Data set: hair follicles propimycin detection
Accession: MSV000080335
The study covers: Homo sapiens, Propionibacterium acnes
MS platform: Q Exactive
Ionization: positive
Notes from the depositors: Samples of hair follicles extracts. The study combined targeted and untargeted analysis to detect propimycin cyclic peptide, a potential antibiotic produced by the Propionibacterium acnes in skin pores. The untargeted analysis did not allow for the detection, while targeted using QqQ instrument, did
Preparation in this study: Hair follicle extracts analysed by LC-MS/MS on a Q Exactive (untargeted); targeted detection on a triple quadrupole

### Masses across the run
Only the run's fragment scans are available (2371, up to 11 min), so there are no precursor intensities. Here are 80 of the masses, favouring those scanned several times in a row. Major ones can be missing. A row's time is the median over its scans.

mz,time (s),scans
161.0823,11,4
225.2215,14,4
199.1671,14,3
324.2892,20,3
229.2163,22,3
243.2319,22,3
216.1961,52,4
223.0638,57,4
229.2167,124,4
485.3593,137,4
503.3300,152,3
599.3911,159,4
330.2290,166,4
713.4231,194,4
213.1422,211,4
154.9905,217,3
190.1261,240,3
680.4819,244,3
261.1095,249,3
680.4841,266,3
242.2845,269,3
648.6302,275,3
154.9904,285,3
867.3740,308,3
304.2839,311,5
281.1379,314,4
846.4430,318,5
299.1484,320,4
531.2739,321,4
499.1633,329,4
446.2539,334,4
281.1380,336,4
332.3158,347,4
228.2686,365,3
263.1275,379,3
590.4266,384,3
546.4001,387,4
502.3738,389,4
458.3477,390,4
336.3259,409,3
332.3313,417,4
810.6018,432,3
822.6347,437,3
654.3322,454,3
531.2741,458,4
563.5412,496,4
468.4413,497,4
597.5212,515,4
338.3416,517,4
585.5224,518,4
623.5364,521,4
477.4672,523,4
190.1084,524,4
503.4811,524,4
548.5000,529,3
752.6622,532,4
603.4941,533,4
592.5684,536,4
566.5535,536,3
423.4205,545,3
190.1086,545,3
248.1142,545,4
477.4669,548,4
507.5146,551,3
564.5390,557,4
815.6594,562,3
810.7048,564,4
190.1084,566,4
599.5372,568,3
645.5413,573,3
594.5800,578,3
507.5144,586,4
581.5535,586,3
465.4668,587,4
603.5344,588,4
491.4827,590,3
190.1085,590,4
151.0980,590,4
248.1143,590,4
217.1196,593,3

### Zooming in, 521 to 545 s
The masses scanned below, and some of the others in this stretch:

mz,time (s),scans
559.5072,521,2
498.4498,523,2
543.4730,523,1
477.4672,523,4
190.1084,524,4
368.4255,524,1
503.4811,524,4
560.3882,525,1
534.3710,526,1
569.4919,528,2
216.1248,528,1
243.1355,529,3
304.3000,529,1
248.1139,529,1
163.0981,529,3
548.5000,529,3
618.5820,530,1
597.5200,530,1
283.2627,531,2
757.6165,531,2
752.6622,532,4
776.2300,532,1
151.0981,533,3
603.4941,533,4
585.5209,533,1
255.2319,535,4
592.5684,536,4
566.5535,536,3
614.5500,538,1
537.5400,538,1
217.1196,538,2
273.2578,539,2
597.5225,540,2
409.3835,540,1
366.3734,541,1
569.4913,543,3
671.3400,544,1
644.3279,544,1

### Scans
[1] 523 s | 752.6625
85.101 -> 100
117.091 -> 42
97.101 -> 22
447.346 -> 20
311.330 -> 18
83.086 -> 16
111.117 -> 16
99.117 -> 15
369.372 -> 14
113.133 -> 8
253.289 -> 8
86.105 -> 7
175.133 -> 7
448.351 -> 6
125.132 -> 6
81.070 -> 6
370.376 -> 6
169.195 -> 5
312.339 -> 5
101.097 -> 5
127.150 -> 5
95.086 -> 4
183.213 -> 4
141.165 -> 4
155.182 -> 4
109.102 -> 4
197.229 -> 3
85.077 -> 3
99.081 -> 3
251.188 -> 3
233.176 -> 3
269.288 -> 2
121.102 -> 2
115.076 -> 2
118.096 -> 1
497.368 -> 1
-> C42H90NO9+; most likely C42H86O9 as [M+NH4]+. No structure assigned.
Annotated peaks:
  81.070: C6H9+
  83.086: C6H11+
  85.101: C6H13+
  95.086: C7H11+
  97.101: C7H13+
  99.117: C7H15+
  111.117: C8H15+
  113.133: C8H17+
  117.091: C6H13O2+
  125.132: C9H17+
  169.195: C12H25+
  175.133: C9H19O3+
  253.289: C18H37+
  311.330: C21H43O+
  369.372: C24H49O2+
Structure candidates for C42H86O9 [M+NH4]+, most likely first:
  CCCCCCCCCCCCCCCCCCOCC(C)OCC(C)OCC(C)OCC(C)OCC(C)OCC(C)OCC(C)OCC(C)O (in silico): 20%
  not listed: 80%

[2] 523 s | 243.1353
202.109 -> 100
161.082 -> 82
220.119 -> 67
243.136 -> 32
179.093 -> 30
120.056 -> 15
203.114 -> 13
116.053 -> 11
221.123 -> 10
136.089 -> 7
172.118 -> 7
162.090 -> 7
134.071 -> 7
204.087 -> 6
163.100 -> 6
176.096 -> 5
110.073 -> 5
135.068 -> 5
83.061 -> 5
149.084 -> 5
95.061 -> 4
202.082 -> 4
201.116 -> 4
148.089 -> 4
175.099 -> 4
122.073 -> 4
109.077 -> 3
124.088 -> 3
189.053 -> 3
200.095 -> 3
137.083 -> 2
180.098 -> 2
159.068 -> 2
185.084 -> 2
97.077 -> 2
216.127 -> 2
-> Composition C12H15N6+; not identified further. Another ion of the same compound would help confirm this.
Annotated peaks:
  83.061: C4H7N2+
  95.061: C5H7N2+
  120.056: C6H6N3+
  134.071: C7H8N3+
  161.082: C8H9N4+ (C4H6N2 lost)
  202.109: C10H12N5+ (C2H3N lost)
  243.136: C12H15N6+ (precursor)

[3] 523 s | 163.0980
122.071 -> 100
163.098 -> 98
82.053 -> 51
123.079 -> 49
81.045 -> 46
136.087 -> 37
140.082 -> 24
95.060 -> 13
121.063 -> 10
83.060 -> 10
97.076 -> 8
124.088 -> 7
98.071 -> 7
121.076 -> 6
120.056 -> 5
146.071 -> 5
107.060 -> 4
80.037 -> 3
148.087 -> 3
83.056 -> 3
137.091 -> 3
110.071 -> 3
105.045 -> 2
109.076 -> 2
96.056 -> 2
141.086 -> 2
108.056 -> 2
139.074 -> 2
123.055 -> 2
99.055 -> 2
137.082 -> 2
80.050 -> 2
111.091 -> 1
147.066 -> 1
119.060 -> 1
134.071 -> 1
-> Composition C8H11N4+; not identified further.
Annotated peaks:
  81.045: C4H5N2+ (C4H6N2 lost)
  83.060: C4H7N2+ (C4H4N2 lost)
  95.060: C5H7N2+ (C3H4N2 lost)
  97.076: C5H9N2+ (C3H2N2 lost)
  98.071: C4H8N3+ (C4H3N lost)
  120.056: C6H6N3+ (C2H5N lost)
  121.076: C7H9N2+ (CH2N2 lost)
  122.071: C6H8N3+ (C2H3N lost)
  123.079: C6H9N3+•
  124.088: C6H10N3+ (C2HN lost)
  136.087: C7H10N3+ (HCN lost)
  146.071: C8H8N3+ (NH3 lost)
  163.098: C8H11N4+ (precursor)

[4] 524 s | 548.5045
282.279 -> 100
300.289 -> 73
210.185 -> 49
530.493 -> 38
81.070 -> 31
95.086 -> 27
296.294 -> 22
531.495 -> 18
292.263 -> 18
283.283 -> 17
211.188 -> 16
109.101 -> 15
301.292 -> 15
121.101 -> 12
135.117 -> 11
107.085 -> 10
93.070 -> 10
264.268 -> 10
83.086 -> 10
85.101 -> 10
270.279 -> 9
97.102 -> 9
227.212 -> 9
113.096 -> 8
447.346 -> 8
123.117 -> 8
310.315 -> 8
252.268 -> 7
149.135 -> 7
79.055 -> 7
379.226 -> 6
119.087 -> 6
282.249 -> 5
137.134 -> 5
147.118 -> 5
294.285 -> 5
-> C35H66NO3+ fits the precursor's mass; [M+H]+ of C35H65NO3. Structure not assigned.
Annotated peaks:
  79.055: C6H7+
  81.070: C6H9+
  83.086: C6H11+
  85.101: C6H13+
  93.070: C7H9+
  95.086: C7H11+
  97.102: C7H13+
  107.085: C8H11+
  109.101: C8H13+
  113.096: C7H13O+
  210.185: C13H24NO+
  252.268: C17H34N+
  264.268: C18H34N+
  270.279: C17H36NO+
  282.279: C18H36NO+
  292.263: C19H34NO+
  296.294: C19H38NO+
  300.289: C18H38NO2+
  530.493: C35H64NO2+ (H2O lost)

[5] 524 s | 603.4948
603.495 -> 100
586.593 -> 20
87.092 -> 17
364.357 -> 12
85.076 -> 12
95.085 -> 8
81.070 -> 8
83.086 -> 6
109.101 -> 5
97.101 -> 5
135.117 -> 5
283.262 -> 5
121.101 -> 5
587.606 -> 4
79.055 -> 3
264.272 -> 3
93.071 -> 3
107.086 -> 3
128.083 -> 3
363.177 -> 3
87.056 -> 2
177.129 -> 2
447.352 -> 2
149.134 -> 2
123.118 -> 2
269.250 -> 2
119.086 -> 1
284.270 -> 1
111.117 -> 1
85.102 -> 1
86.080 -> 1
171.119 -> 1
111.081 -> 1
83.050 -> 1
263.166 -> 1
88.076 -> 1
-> Tentative composition C36H68NaO5+. This scan alone may not settle the call.

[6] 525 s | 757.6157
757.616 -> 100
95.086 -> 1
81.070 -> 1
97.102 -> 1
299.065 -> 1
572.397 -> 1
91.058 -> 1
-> Comes out with scan 1, and the two masses fit one molecule, C42H86O9, as [M+NH4]+ there and [M+Na]+ here. The ion is then C42H86NaO9+.
Annotated peaks:
  81.070: C6H9+
  95.086: C7H11+
  97.102: C7H13+
  757.616: C42H86NaO9+ (precursor)

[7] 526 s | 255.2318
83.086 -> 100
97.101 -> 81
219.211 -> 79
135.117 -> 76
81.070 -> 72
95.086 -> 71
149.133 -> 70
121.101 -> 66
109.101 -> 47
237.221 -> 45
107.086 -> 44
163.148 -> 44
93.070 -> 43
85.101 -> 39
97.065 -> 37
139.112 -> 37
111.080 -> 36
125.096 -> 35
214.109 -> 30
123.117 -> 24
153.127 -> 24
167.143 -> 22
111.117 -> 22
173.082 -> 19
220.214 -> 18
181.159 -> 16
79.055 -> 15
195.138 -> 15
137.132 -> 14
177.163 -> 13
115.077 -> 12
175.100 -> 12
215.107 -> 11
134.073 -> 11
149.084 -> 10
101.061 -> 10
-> Composition C16H31O2+; not identified further.
Annotated peaks:
  79.055: C6H7+
  81.070: C6H9+
  83.086: C6H11+
  85.101: C6H13+
  93.070: C7H9+
  95.086: C7H11+
  97.065: C6H9O+
  97.101: C7H13+
  101.061: C5H9O2+
  107.086: C8H11+
  109.101: C8H13+
  111.080: C7H11O+
  111.117: C8H15+
  125.096: C8H13O+
  137.132: C10H17+
  139.112: C9H15O+
  153.127: C10H17O+
  167.143: C11H19O+ (C5H12O lost)
  177.163: C13H21+
  181.159: C12H21O+ (C4H10O lost)
  219.211: C16H27+ (2 H2O lost)
  237.221: C16H29O+ (H2O lost)

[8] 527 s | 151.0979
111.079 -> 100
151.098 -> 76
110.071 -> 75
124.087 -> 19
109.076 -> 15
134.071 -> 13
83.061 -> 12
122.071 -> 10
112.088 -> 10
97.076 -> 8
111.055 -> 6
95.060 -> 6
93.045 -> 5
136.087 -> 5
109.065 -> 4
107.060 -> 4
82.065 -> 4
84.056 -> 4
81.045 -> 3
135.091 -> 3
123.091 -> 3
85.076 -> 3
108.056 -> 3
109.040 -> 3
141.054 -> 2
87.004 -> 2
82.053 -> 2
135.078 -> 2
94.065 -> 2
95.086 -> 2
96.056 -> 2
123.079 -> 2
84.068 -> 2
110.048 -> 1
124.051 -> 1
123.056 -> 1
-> Composition C7H11N4+; not identified further.
Annotated peaks:
  83.061: C4H7N2+ (C3H4N2 lost)
  93.045: C5H5N2+ (C2H6N2 lost)
  95.060: C5H7N2+ (C2H4N2 lost)
  97.076: C5H9N2+ (C2H2N2 lost)
  107.060: C6H7N2+ (CH4N2 lost)
  109.076: C6H9N2+ (CH2N2 lost)
  110.071: C5H8N3+ (C2H3N lost)
  112.088: C5H10N3+ (C2HN lost)
  122.071: C6H8N3+ (CH3N lost)
  124.087: C6H10N3+ (HCN lost)
  134.071: C7H8N3+ (NH3 lost)
  151.098: C7H11N4+ (precursor)

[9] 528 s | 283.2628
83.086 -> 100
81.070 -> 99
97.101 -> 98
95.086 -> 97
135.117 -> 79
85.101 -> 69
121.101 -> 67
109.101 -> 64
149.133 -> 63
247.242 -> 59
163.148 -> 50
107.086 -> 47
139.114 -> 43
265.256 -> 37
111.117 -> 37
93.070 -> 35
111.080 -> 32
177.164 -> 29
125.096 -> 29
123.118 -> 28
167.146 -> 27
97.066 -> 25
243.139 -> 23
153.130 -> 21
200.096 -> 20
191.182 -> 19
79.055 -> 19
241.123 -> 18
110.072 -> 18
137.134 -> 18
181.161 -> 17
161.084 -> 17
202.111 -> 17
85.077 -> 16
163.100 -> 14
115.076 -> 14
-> Composition C18H35O2+; not identified further.
Annotated peaks:
  79.055: C6H7+
  81.070: C6H9+
  83.086: C6H11+
  85.101: C6H13+
  93.070: C7H9+
  95.086: C7H11+
  97.066: C6H9O+
  97.101: C7H13+
  107.086: C8H11+
  109.101: C8H13+
  111.080: C7H11O+
  111.117: C8H15+
  115.076: C6H11O2+
  125.096: C8H13O+
  149.133: C11H17+
  247.242: C18H31+ (2 H2O lost)

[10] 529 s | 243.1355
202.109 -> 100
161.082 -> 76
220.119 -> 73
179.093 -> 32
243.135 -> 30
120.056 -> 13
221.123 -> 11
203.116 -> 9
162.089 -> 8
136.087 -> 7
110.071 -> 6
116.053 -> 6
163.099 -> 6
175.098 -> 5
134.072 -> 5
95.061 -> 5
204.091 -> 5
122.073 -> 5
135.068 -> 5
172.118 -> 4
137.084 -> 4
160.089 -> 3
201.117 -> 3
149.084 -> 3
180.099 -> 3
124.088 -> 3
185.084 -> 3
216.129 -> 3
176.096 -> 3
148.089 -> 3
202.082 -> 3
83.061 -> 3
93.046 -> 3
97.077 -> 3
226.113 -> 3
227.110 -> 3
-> Composition C12H15N6+; not identified further. Another ion of the same compound would help confirm this.
Annotated peaks:
  95.061: C5H7N2+
  110.071: C5H8N3+
  120.056: C6H6N3+
  134.072: C7H8N3+
  136.087: C7H10N3+
  161.082: C8H9N4+ (C4H6N2 lost)
  163.099: C8H11N4+ (C4H4N2 lost)
  175.098: C9H11N4+ (C3H4N2 lost)
  202.109: C10H12N5+ (C2H3N lost)
  243.135: C12H15N6+ (precursor)

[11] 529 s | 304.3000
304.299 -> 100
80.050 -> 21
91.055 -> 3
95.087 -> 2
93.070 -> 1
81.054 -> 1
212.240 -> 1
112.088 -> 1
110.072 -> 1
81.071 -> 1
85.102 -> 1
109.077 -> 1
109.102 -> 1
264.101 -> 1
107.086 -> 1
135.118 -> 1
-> [M]+ of C21H38N: Cetylpyridinium, CCCCCCCCCCCCCCCC[n+]1ccccc1, or an isomer much like it.
Annotated peaks:
  80.050: C5H6N+
  91.055: C7H7+
  93.070: C7H9+
  95.087: C7H11+
  304.299: C21H38N+ (precursor)

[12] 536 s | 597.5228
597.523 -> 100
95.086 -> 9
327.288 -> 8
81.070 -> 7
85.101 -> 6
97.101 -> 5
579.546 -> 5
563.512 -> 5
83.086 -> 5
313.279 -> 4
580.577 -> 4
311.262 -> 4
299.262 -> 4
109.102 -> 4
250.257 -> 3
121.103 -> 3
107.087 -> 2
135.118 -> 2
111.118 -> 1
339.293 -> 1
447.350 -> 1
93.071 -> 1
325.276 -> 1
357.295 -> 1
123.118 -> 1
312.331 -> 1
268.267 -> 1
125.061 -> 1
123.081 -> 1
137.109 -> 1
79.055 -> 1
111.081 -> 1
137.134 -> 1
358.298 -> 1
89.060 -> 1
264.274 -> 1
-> Composition C38H70NaO3+; not identified further. Another ion of the same compound would help confirm this.
Annotated peaks:
  79.055: C6H7+
  81.070: C6H9+
  83.086: C6H11+
  85.101: C6H13+
  93.071: C7H9+
  95.086: C7H11+
  97.101: C7H13+
  107.087: C8H11+
  111.081: C7H11O+
  111.118: C8H15+
  123.081: C8H11O+
  325.276: C20H37O3+
  327.288: C20H39O3+
  597.523: C38H70NaO3+ (precursor)

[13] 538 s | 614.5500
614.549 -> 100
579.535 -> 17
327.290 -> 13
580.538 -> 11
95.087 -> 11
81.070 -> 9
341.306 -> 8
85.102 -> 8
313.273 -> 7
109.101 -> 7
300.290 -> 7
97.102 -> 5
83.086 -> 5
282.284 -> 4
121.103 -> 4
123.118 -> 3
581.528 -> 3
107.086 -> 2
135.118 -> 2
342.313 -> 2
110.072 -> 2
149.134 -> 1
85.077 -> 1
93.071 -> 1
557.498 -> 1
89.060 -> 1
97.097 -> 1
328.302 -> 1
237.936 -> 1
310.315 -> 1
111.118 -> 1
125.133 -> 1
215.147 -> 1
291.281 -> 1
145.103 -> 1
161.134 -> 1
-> Tentative composition C38H73NNaO3+. Another ion of the same compound would help confirm this.
Annotated peaks:
  81.070: C6H9+
  83.086: C6H11+
  85.102: C6H13+
  93.071: C7H9+
  95.087: C7H11+
  107.086: C8H11+
  109.101: C8H13+
  125.133: C9H17+
  300.290: C18H38NO2+
  313.273: C19H37O3+
  327.290: C20H39O3+
  328.302: C23H38N+
  341.306: C21H41O3+
  342.313: C22H41NNa+
  614.549: C38H73NNaO3+ (precursor)

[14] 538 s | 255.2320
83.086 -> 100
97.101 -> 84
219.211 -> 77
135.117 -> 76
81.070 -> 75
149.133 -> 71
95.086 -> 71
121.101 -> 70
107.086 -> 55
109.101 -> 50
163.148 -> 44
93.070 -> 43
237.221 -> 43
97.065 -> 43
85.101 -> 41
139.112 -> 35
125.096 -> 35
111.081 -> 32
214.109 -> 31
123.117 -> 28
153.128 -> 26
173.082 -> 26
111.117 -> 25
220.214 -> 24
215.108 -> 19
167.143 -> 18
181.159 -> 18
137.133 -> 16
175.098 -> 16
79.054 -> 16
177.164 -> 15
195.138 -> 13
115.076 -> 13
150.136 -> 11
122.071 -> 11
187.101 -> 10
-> Composition C16H31O2+; not identified further.
Annotated peaks:
  79.054: C6H7+
  81.070: C6H9+
  83.086: C6H11+
  85.101: C6H13+
  93.070: C7H9+
  95.086: C7H11+
  97.065: C6H9O+
  97.101: C7H13+
  107.086: C8H11+
  109.101: C8H13+
  111.081: C7H11O+
  111.117: C8H15+
  115.076: C6H11O2+
  125.096: C8H13O+
  137.133: C10H17+
  139.112: C9H15O+
  153.128: C10H17O+
  167.143: C11H19O+ (C5H12O lost)
  177.164: C13H21+
  181.159: C12H21O+ (C4H10O lost)
  219.211: C16H27+ (2 H2O lost)
  237.221: C16H29O+ (H2O lost)

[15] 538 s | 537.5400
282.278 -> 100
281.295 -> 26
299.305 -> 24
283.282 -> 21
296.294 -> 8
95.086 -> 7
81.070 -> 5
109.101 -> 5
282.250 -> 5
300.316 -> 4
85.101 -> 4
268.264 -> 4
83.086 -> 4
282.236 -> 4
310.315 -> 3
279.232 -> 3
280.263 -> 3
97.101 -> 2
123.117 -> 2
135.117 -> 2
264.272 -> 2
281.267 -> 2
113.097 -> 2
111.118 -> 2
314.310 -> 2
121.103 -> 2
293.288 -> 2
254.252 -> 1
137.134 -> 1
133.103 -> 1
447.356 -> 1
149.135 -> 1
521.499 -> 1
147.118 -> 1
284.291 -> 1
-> Tentatively N-[2-(hexadecanoylamino)ethyl]hexadecanamide, CCCCCCCCCCCCCCCC(=O)NCCNC(=O)CCCCCCCCCCCCCCC or a related isomer (C34H68N2O2, [M+H]+).
Annotated peaks:
  81.070: C6H9+
  85.101: C6H13+
  95.086: C7H11+
  109.101: C8H13+
  281.295: C18H37N2+
  282.278: C18H36NO+
  296.294: C19H38NO+
  299.305: C18H39N2O+

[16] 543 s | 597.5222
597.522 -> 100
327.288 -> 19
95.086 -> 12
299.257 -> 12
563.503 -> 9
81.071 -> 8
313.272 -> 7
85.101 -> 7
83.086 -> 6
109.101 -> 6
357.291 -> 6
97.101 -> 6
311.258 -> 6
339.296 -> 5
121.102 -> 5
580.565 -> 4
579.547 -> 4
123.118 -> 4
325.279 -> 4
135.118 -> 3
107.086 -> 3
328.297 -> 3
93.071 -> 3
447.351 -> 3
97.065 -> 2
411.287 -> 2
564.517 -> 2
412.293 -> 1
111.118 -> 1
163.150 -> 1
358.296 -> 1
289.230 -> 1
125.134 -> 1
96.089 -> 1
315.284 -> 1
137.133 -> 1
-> By mass alone: 137.133 C10H17+, 111.118 C8H15+, 109.101 C8H13+, 107.086 C8H11+, 97.101 C7H13+, 97.065 C6H9O+, 95.086 C7H11+, 93.071 C7H9+, 85.101 C6H13+, 83.086 C6H11+, 81.071 C6H9+.

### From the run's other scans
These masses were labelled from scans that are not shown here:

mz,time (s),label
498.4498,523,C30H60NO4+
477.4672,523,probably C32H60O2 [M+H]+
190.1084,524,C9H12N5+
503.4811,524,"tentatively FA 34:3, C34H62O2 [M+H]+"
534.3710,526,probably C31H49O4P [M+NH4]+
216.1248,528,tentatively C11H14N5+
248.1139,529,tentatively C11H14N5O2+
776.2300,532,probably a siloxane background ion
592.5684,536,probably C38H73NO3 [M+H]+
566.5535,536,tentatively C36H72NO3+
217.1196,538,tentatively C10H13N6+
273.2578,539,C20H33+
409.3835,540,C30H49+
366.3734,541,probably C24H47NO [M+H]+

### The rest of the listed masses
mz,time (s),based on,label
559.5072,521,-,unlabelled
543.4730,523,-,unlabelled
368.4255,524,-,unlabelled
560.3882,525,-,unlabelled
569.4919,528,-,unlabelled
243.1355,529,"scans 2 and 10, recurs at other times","probably C12H15N6+ (perhaps background, or a peak's tail)"
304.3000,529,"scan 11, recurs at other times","Cetylpyridinium or an isomer, C21H38N [M]+, usually a lab contaminant (perhaps background, or a peak's tail)"
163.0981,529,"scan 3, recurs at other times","C8H11N4+ (perhaps background, or a peak's tail)"
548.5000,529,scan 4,probably C35H65NO3 [M+H]+
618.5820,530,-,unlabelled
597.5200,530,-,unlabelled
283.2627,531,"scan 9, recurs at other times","C18H35O2+ (perhaps background, or a peak's tail)"
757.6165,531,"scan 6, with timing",probably [M+Na]+ of the molecule that gives 752.6622 (C42H86O9)
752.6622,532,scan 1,probably C42H86O9 [M+NH4]+
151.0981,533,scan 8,C7H11N4+
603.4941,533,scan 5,tentatively C36H68NaO5+
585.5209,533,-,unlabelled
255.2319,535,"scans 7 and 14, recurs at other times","C16H31O2+ (perhaps background, or a peak's tail)"
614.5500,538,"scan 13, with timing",probably [M+Na]+ of the molecule that gives 592.5684 (C38H73NO3)
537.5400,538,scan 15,"tentatively N-[2-(hexadecanoylamino)ethyl]hexadecanamide or an isomer, C34H68N2O2 [M+H]+, usually a lab contaminant"
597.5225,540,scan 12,probably C38H70NaO3+
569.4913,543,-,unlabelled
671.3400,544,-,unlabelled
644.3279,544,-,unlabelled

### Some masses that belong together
- At 532 s, 2 masses probably come from one molecule, C42H86O9: 752.6622 [M+NH4]+ and 757.6165 [M+Na]+.
- At 536 s, 2 masses probably come from one molecule, C38H73NO3: 592.5684 [M+H]+ and 614.5500 [M+Na]+.